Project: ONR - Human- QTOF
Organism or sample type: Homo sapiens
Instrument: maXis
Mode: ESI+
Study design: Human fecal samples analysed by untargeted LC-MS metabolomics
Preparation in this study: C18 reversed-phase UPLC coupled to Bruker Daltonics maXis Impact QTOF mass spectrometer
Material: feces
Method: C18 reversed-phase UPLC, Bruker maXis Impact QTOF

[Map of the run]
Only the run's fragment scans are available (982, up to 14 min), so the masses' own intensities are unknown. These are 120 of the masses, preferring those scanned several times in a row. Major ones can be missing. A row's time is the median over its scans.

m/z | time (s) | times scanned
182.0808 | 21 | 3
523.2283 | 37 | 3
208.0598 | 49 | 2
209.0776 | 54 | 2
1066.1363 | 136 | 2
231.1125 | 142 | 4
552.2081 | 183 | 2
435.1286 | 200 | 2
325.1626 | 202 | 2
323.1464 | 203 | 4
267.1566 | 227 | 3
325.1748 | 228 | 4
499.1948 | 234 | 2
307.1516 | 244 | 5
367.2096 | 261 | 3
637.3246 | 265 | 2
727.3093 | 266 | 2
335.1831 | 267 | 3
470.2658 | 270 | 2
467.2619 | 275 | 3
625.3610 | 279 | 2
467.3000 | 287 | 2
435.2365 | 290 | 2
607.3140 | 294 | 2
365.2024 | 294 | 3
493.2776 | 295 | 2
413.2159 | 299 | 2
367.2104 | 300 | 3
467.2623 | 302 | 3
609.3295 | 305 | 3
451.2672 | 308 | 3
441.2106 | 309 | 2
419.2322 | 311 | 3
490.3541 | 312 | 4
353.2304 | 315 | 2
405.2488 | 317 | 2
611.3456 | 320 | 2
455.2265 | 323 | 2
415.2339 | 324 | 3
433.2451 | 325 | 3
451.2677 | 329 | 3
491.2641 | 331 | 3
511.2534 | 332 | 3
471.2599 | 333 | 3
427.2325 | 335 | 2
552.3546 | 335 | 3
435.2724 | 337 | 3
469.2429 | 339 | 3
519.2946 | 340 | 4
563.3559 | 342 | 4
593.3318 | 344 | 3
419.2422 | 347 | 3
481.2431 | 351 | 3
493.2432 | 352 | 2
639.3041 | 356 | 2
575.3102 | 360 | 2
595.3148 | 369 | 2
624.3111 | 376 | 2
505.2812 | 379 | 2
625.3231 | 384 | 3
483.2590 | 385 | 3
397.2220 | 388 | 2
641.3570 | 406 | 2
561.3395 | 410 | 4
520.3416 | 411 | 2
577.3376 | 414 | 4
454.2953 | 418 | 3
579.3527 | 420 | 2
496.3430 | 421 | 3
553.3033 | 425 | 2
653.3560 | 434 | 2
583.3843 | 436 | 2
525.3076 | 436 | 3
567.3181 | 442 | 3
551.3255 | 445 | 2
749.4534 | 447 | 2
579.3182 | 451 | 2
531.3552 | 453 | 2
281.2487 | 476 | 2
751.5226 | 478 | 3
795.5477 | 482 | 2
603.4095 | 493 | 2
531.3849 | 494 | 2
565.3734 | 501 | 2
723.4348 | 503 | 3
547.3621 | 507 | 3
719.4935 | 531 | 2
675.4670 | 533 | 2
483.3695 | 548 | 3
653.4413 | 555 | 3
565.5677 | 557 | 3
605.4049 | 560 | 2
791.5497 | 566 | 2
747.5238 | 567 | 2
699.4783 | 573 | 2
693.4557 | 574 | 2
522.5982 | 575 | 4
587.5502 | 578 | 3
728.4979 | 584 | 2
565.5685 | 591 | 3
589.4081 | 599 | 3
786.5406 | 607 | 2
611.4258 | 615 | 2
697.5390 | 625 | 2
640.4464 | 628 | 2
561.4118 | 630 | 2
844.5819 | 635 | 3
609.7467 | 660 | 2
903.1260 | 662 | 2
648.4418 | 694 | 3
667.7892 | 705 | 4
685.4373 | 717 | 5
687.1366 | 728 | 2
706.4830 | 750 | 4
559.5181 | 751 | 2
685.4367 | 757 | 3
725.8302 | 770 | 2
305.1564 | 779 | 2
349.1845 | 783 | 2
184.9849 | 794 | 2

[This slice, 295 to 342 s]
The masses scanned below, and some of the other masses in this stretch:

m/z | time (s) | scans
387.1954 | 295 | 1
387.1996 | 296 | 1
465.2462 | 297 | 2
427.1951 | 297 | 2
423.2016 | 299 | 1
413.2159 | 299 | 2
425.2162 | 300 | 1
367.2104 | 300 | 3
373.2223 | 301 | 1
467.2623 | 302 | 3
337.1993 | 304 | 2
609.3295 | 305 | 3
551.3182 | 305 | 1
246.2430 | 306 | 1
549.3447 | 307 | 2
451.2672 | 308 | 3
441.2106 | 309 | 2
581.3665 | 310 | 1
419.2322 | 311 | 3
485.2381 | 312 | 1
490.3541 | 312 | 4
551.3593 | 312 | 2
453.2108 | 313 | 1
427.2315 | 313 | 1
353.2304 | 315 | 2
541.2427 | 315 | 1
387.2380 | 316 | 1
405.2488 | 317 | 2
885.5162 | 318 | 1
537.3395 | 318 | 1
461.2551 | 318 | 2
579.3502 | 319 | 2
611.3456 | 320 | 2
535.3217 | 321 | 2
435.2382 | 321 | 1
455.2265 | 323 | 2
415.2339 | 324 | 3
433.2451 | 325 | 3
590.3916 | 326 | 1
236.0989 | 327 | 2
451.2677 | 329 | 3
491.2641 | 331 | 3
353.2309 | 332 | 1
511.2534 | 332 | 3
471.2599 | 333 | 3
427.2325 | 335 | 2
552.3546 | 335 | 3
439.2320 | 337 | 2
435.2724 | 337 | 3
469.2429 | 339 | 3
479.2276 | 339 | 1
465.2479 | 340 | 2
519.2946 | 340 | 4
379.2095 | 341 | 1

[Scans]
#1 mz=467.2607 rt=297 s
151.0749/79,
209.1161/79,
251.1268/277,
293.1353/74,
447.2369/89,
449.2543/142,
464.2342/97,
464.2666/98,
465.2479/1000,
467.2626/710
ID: Ion formula probably C23H40NaO8+. A better scan would help confirm this.

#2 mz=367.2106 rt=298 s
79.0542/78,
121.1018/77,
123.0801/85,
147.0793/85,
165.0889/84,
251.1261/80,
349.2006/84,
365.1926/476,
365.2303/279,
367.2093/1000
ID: Ion formula probably C18H32NaO6+. A better scan would help confirm this.
Peak formulas, by exact mass: m/z 367.2093 precursor; m/z 349.2006 C18H30NaO5+; m/z 251.1261 C12H20NaO4+; m/z 165.0889 C8H14NaO2+; m/z 121.1018 C9H13+; m/z 79.0542 C6H7+

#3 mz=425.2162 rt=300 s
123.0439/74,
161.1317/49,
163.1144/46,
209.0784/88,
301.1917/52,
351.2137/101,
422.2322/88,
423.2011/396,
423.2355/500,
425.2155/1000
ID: Ion formula probably C20H34NaO8+. This spectrum alone may not be enough to confirm it.

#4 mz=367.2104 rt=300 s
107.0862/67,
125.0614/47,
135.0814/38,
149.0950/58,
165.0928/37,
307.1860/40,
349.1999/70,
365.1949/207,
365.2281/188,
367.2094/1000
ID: Ion formula probably C18H32NaO6+. A better scan would help confirm this.
Peak formulas, by exact mass: m/z 367.2094 precursor; m/z 349.1999 C18H30NaO5+; m/z 307.1860 C16H28NaO4+; m/z 165.0928 C10H13O2+; m/z 135.0814 C9H11O+; m/z 125.0614 C7H9O2+; m/z 107.0862 C8H11+

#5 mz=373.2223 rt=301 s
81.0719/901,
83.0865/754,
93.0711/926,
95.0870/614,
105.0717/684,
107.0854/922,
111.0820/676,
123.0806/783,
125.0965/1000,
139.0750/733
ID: Ion formula probably C19H33O7+.
Peak formulas, by exact mass: m/z 139.0750 C8H11O2+; m/z 125.0965 C8H13O+; m/z 123.0806 C8H11O+; m/z 111.0820 C7H11O+; m/z 107.0854 C8H11+; m/z 105.0717 C8H9+; m/z 95.0870 C7H11+; m/z 93.0711 C7H9+; m/z 83.0865 C6H11+; m/z 81.0719 C6H9+

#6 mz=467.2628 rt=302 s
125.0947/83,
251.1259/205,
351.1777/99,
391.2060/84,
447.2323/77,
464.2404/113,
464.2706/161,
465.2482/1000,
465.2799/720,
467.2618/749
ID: Ion formula probably C23H40NaO8+. A better scan would help confirm this.

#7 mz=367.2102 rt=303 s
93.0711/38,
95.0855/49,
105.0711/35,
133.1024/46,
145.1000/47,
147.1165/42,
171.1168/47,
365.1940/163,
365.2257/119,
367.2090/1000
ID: Ion formula probably C18H32NaO6+. A better scan would help confirm this.
Peak formulas, by exact mass: m/z 367.2090 precursor; m/z 133.1024 C10H13+; m/z 105.0711 C8H9+; m/z 95.0855 C7H11+; m/z 93.0711 C7H9+

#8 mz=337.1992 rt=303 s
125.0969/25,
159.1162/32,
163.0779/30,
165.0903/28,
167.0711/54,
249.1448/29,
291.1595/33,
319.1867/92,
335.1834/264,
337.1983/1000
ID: Ion formula probably C17H30NaO5+. A better scan would help confirm this.

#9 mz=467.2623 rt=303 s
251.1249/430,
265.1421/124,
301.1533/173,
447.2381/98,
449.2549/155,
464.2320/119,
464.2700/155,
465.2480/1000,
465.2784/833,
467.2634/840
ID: C23H40NaO8+; most likely C23H40O8 as [M+Na]+. No structure assigned.

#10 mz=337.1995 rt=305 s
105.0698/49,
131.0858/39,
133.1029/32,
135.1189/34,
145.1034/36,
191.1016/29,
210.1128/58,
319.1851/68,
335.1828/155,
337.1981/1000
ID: Ion formula probably C17H30NaO5+. A better scan would help confirm this.
Peak formulas, by exact mass: m/z 337.1981 precursor; m/z 319.1851 C17H28NaO4+; m/z 145.1034 C11H13+; m/z 135.1189 C10H15+; m/z 133.1029 C10H13+; m/z 131.0858 C10H11+; m/z 105.0698 C8H9+

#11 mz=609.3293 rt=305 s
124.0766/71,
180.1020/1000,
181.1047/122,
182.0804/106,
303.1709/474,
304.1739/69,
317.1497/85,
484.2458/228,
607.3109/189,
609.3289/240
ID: C33H45N4O7+; most likely C33H44N4O7 as [M+H]+. No structure assigned.
Peak formulas, by exact mass: m/z 609.3289 precursor; m/z 303.1709 C17H23N2O3+; m/z 182.0804 C9H12NO3+; m/z 180.1020 C10H14NO2+; m/z 124.0766 C7H10NO+

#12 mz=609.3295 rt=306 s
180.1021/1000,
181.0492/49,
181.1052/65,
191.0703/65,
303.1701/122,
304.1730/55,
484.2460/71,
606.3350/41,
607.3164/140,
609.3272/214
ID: C33H45N4O7+; most likely C33H44N4O7 as [M+H]+. No structure assigned.
Peak formulas, by exact mass: m/z 609.3272 precursor; m/z 191.0703 C11H11O3+; m/z 180.1021 C10H14NO2+

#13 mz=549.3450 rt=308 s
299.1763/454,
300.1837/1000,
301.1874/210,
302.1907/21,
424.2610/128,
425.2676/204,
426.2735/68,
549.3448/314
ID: C32H45N4O4+; most likely C32H44N4O4 as [M+H]+. No structure assigned. A better scan would help confirm this.
Peak formulas, by exact mass: m/z 549.3448 precursor; m/z 425.2676 C27H37O4+; m/z 299.1763 C18H23N2O2+

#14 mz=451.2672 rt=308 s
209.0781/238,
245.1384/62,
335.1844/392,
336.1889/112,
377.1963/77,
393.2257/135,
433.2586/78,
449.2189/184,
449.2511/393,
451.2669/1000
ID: Ion formula probably C23H40NaO7+.
Peak formulas, by exact mass: m/z 451.2669 precursor; m/z 433.2586 C23H38NaO6+; m/z 377.1963 C19H30NaO6+; m/z 335.1844 C17H28NaO5+; m/z 209.0781 C9H14NaO4+

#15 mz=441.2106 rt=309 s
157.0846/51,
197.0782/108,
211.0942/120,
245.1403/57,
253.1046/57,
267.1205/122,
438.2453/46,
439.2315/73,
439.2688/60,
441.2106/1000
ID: Ion formula probably C20H34NaO9+.
Peak formulas, by exact mass: m/z 441.2106 precursor; m/z 253.1046 C11H18NaO5+; m/z 245.1403 C12H21O5+; m/z 211.0942 C9H16NaO4+; m/z 197.0782 C8H14NaO4+

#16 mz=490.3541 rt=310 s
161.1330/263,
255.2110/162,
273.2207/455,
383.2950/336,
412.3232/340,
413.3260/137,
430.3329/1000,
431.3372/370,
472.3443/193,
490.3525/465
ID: C29H48NO5+; most likely C29H47NO5 as [M+H]+. No structure assigned. A better scan would help confirm this.
Candidates for C29H47NO5 [M+H]+, with the chance of each: CC(=O)OC1CC(CO)CNC12OC1CC3C4CCC5CC(O)CCC5(C)C4CCC3(C)C1C2C (in silico): 11%; none of these: 89%
Peak formulas, by exact mass: m/z 490.3525 precursor; m/z 472.3443 C29H46NO4+; m/z 430.3329 C27H44NO3+; m/z 412.3232 C27H42NO2+; m/z 383.2950 C26H39O2+; m/z 273.2207 C19H29O+; m/z 255.2110 C19H27+; m/z 161.1330 C12H17+

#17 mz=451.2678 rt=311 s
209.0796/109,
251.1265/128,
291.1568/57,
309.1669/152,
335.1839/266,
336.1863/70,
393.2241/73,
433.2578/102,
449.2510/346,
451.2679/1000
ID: Ion formula probably C23H40NaO7+.
Peak formulas, by exact mass: m/z 451.2679 precursor; m/z 433.2578 C23H38NaO6+; m/z 335.1839 C17H28NaO5+; m/z 291.1568 C15H24NaO4+

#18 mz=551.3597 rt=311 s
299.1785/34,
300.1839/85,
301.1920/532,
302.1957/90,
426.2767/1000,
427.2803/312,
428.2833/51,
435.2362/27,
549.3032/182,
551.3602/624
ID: Ion formula probably C32H47N4O4+.
Peak formulas, by exact mass: m/z 551.3602 precursor; m/z 301.1920 C18H25N2O2+

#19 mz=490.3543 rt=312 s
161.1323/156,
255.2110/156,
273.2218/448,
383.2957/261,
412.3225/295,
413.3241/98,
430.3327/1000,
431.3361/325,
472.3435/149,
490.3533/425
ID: C29H48NO5+; most likely C29H47NO5 as [M+H]+. No structure assigned. A better scan would help confirm this.
Candidates for C29H47NO5 [M+H]+, with the chance of each: CC(=O)OC1CC(CO)CNC12OC1CC3C4CCC5CC(O)CCC5(C)C4CCC3(C)C1C2C (in silico): 14%; none of these: 86%
Peak formulas, by exact mass: m/z 490.3533 precursor; m/z 472.3435 C29H46NO4+; m/z 430.3327 C27H44NO3+; m/z 412.3225 C27H42NO2+; m/z 383.2957 C26H39O2+; m/z 273.2218 C19H29O+; m/z 255.2110 C19H27+; m/z 161.1323 C12H17+

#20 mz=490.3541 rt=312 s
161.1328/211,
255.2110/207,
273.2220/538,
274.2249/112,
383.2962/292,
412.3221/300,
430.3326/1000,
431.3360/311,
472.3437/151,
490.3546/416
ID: C29H48NO5+; most likely C29H47NO5 as [M+H]+. No structure assigned. A better scan would help confirm this.
Candidates for C29H47NO5 [M+H]+, with the chance of each: CC(=O)OC1CC(CO)CNC12OC1CC3C4CCC5CC(O)CCC5(C)C4CCC3(C)C1C2C (in silico): 14%; none of these: 86%
Peak formulas, by exact mass: m/z 490.3546 precursor; m/z 472.3437 C29H46NO4+; m/z 430.3326 C27H44NO3+; m/z 412.3221 C27H42NO2+; m/z 383.2962 C26H39O2+; m/z 273.2220 C19H29O+; m/z 255.2110 C19H27+; m/z 161.1328 C12H17+

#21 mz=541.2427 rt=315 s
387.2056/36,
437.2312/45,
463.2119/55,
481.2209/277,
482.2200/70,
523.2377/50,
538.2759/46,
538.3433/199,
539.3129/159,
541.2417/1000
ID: Ion formula probably C28H38NaO9+.
Peak formulas, by exact mass: m/z 541.2417 precursor; m/z 523.2377 C28H36NaO8+; m/z 481.2209 C26H34NaO7+; m/z 387.2056 C19H31O8+

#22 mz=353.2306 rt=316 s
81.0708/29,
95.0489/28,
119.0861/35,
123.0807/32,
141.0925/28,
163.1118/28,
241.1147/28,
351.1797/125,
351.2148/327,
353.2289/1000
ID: Composition C18H34NaO5+; not identified further. A better scan would help confirm this.

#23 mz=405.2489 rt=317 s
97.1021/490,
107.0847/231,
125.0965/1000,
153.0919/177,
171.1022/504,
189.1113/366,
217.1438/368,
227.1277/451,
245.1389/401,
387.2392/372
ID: Ion formula probably C20H37O8+.
Peak formulas, by exact mass: m/z 387.2392 C20H35O7+; m/z 245.1389 C12H21O5+; m/z 227.1277 C12H19O4+; m/z 217.1438 C11H21O4+; m/z 189.1113 C9H17O4+; m/z 171.1022 C9H15O3+; m/z 153.0919 C9H13O2+; m/z 125.0965 C8H13O+; m/z 107.0847 C8H11+; m/z 97.1021 C7H13+

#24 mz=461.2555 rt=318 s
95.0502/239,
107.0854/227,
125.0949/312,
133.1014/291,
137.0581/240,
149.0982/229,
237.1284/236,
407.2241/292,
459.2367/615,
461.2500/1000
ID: Ion formula probably C26H37O7+. A better scan would help confirm this.
Candidates for C26H36O7 [M+H]+, with the chance of each: Tridesacetoxykhivorin, CC1(C)C(O)CC(O)C2(C)C1CC(O)C1(C)C2CCC2(C)C(c3ccoc3)OC(=O)C3OC321: 11%; CC1(C)C(O)CC(O)C2(C)C1CC(=O)C1(C)C2CCC2(C)C(c3ccoc3)OC(=O)CC21O: 3%; none of these: 86%
Peak formulas, by exact mass: m/z 461.2500 precursor; m/z 407.2241 C26H31O4+; m/z 237.1284 C17H17O+; m/z 149.0982 C10H13O+; m/z 133.1014 C10H13+; m/z 125.0949 C8H13O+; m/z 107.0854 C8H11+; m/z 95.0502 C6H7O+

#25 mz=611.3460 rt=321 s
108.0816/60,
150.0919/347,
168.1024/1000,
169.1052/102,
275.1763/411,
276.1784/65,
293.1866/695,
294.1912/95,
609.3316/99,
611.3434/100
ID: C33H47N4O7+; most likely C33H46N4O7 as [M+H]+. No structure assigned.
Peak formulas, by exact mass: m/z 611.3434 precursor; m/z 293.1866 C16H25N2O3+; m/z 275.1763 C16H23N2O2+; m/z 168.1024 C9H14NO2+; m/z 150.0919 C9H12NO+; m/z 108.0816 C7H10N+

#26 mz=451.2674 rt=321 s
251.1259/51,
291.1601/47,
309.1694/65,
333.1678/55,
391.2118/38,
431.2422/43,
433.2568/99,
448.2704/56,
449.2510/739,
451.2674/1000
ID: Ion formula probably C23H40NaO7+. A better scan would help confirm this.

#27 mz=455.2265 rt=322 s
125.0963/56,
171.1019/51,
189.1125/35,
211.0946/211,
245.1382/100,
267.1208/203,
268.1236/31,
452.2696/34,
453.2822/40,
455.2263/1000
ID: Ion formula probably C21H36NaO9+. A better scan would help confirm this.
Peak formulas, by exact mass: m/z 455.2263 precursor; m/z 189.1125 C9H17O4+; m/z 171.1019 C9H15O3+; m/z 125.0963 C8H13O+

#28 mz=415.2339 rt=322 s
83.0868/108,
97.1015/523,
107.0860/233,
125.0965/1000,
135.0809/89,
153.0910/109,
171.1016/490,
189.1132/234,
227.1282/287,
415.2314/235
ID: Ion formula probably C21H35O8+.
Peak formulas, by exact mass: m/z 415.2314 precursor; m/z 227.1282 C12H19O4+; m/z 189.1132 C9H17O4+; m/z 171.1016 C9H15O3+; m/z 153.0910 C9H13O2+; m/z 135.0809 C9H11O+; m/z 125.0965 C8H13O+; m/z 107.0860 C8H11+; m/z 97.1015 C7H13+; m/z 83.0868 C6H11+

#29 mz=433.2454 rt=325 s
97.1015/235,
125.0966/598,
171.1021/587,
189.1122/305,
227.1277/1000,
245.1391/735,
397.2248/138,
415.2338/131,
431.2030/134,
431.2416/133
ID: Ion formula probably C21H37O9+.
Peak formulas, by exact mass: m/z 415.2338 C21H35O8+; m/z 397.2248 C21H33O7+; m/z 245.1391 C12H21O5+; m/z 227.1277 C12H19O4+; m/z 189.1122 C9H17O4+; m/z 171.1021 C9H15O3+; m/z 125.0966 C8H13O+; m/z 97.1015 C7H13+

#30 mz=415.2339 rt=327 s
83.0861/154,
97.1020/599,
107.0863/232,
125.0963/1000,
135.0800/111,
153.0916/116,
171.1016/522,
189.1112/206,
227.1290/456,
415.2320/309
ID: Ion formula probably C21H35O8+.
Peak formulas, by exact mass: m/z 415.2320 precursor; m/z 227.1290 C12H19O4+; m/z 189.1112 C9H17O4+; m/z 171.1016 C9H15O3+; m/z 153.0916 C9H13O2+; m/z 135.0800 C9H11O+; m/z 125.0963 C8H13O+; m/z 107.0863 C8H11+; m/z 97.1020 C7H13+; m/z 83.0861 C6H11+

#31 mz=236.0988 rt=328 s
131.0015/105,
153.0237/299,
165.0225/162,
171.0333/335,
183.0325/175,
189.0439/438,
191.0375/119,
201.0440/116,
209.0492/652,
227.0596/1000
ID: Probably not a sample metabolite as such: calcium adduct ion, CaC8H22NO2S+.

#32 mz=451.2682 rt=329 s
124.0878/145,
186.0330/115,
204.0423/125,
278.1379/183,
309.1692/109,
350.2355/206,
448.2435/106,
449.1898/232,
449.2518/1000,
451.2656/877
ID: Ion formula probably C23H40NaO7+. A better scan would help confirm this.

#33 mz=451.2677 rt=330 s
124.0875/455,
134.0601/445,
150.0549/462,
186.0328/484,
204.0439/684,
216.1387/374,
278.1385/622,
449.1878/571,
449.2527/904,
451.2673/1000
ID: Ion formula probably C23H40NaO7+. A better scan would help confirm this.

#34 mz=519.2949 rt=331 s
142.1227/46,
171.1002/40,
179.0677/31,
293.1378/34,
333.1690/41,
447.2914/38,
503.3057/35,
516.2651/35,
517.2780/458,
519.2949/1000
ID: Ion formula probably C27H44NaO8+. A better scan would help confirm this.

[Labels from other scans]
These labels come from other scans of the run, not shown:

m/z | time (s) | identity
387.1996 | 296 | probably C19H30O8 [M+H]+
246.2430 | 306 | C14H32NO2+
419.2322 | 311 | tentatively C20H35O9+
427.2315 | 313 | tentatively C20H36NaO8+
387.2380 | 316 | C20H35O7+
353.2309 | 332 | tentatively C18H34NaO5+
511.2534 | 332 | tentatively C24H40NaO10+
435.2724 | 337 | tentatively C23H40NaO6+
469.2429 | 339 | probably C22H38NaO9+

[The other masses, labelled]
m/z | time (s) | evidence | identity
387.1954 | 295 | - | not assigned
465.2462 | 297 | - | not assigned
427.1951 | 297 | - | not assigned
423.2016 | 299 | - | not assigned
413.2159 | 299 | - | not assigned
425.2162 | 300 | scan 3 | tentatively C20H34NaO8+
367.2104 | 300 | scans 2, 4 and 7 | tentatively C18H32NaO6+
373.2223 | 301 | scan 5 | tentatively C19H33O7+
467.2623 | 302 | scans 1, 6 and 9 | probably C23H40O8 [M+Na]+
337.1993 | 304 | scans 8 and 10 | tentatively C17H30NaO5+
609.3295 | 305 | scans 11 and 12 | probably C33H44N4O7 [M+H]+
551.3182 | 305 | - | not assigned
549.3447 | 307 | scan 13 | probably C32H44N4O4 [M+H]+
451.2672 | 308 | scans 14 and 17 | tentatively C23H40NaO7+
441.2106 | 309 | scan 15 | tentatively C20H34NaO9+
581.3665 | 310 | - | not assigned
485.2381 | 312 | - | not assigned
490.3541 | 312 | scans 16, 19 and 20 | probably C29H47NO5 [M+H]+
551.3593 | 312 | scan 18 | tentatively C32H47N4O4+
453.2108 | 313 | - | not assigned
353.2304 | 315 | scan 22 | probably C18H34NaO5+
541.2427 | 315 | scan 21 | tentatively C28H38NaO9+
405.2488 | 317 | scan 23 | tentatively C20H37O8+
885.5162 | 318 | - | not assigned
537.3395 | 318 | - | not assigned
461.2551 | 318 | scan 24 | tentatively C26H37O7+
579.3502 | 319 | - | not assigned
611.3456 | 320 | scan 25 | probably C33H46N4O7 [M+H]+
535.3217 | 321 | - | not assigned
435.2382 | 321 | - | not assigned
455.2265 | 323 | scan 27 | tentatively C21H36NaO9+
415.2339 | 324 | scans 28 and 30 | tentatively C21H35O8+
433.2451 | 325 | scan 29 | tentatively C21H37O9+
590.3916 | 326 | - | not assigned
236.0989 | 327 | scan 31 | probably a calcium adduct ion
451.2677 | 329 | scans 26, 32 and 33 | tentatively C23H40NaO7+
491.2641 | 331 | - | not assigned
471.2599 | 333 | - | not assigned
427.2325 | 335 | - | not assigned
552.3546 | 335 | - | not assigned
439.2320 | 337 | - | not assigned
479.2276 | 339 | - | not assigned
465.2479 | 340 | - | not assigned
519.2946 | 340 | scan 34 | tentatively C27H44NaO8+
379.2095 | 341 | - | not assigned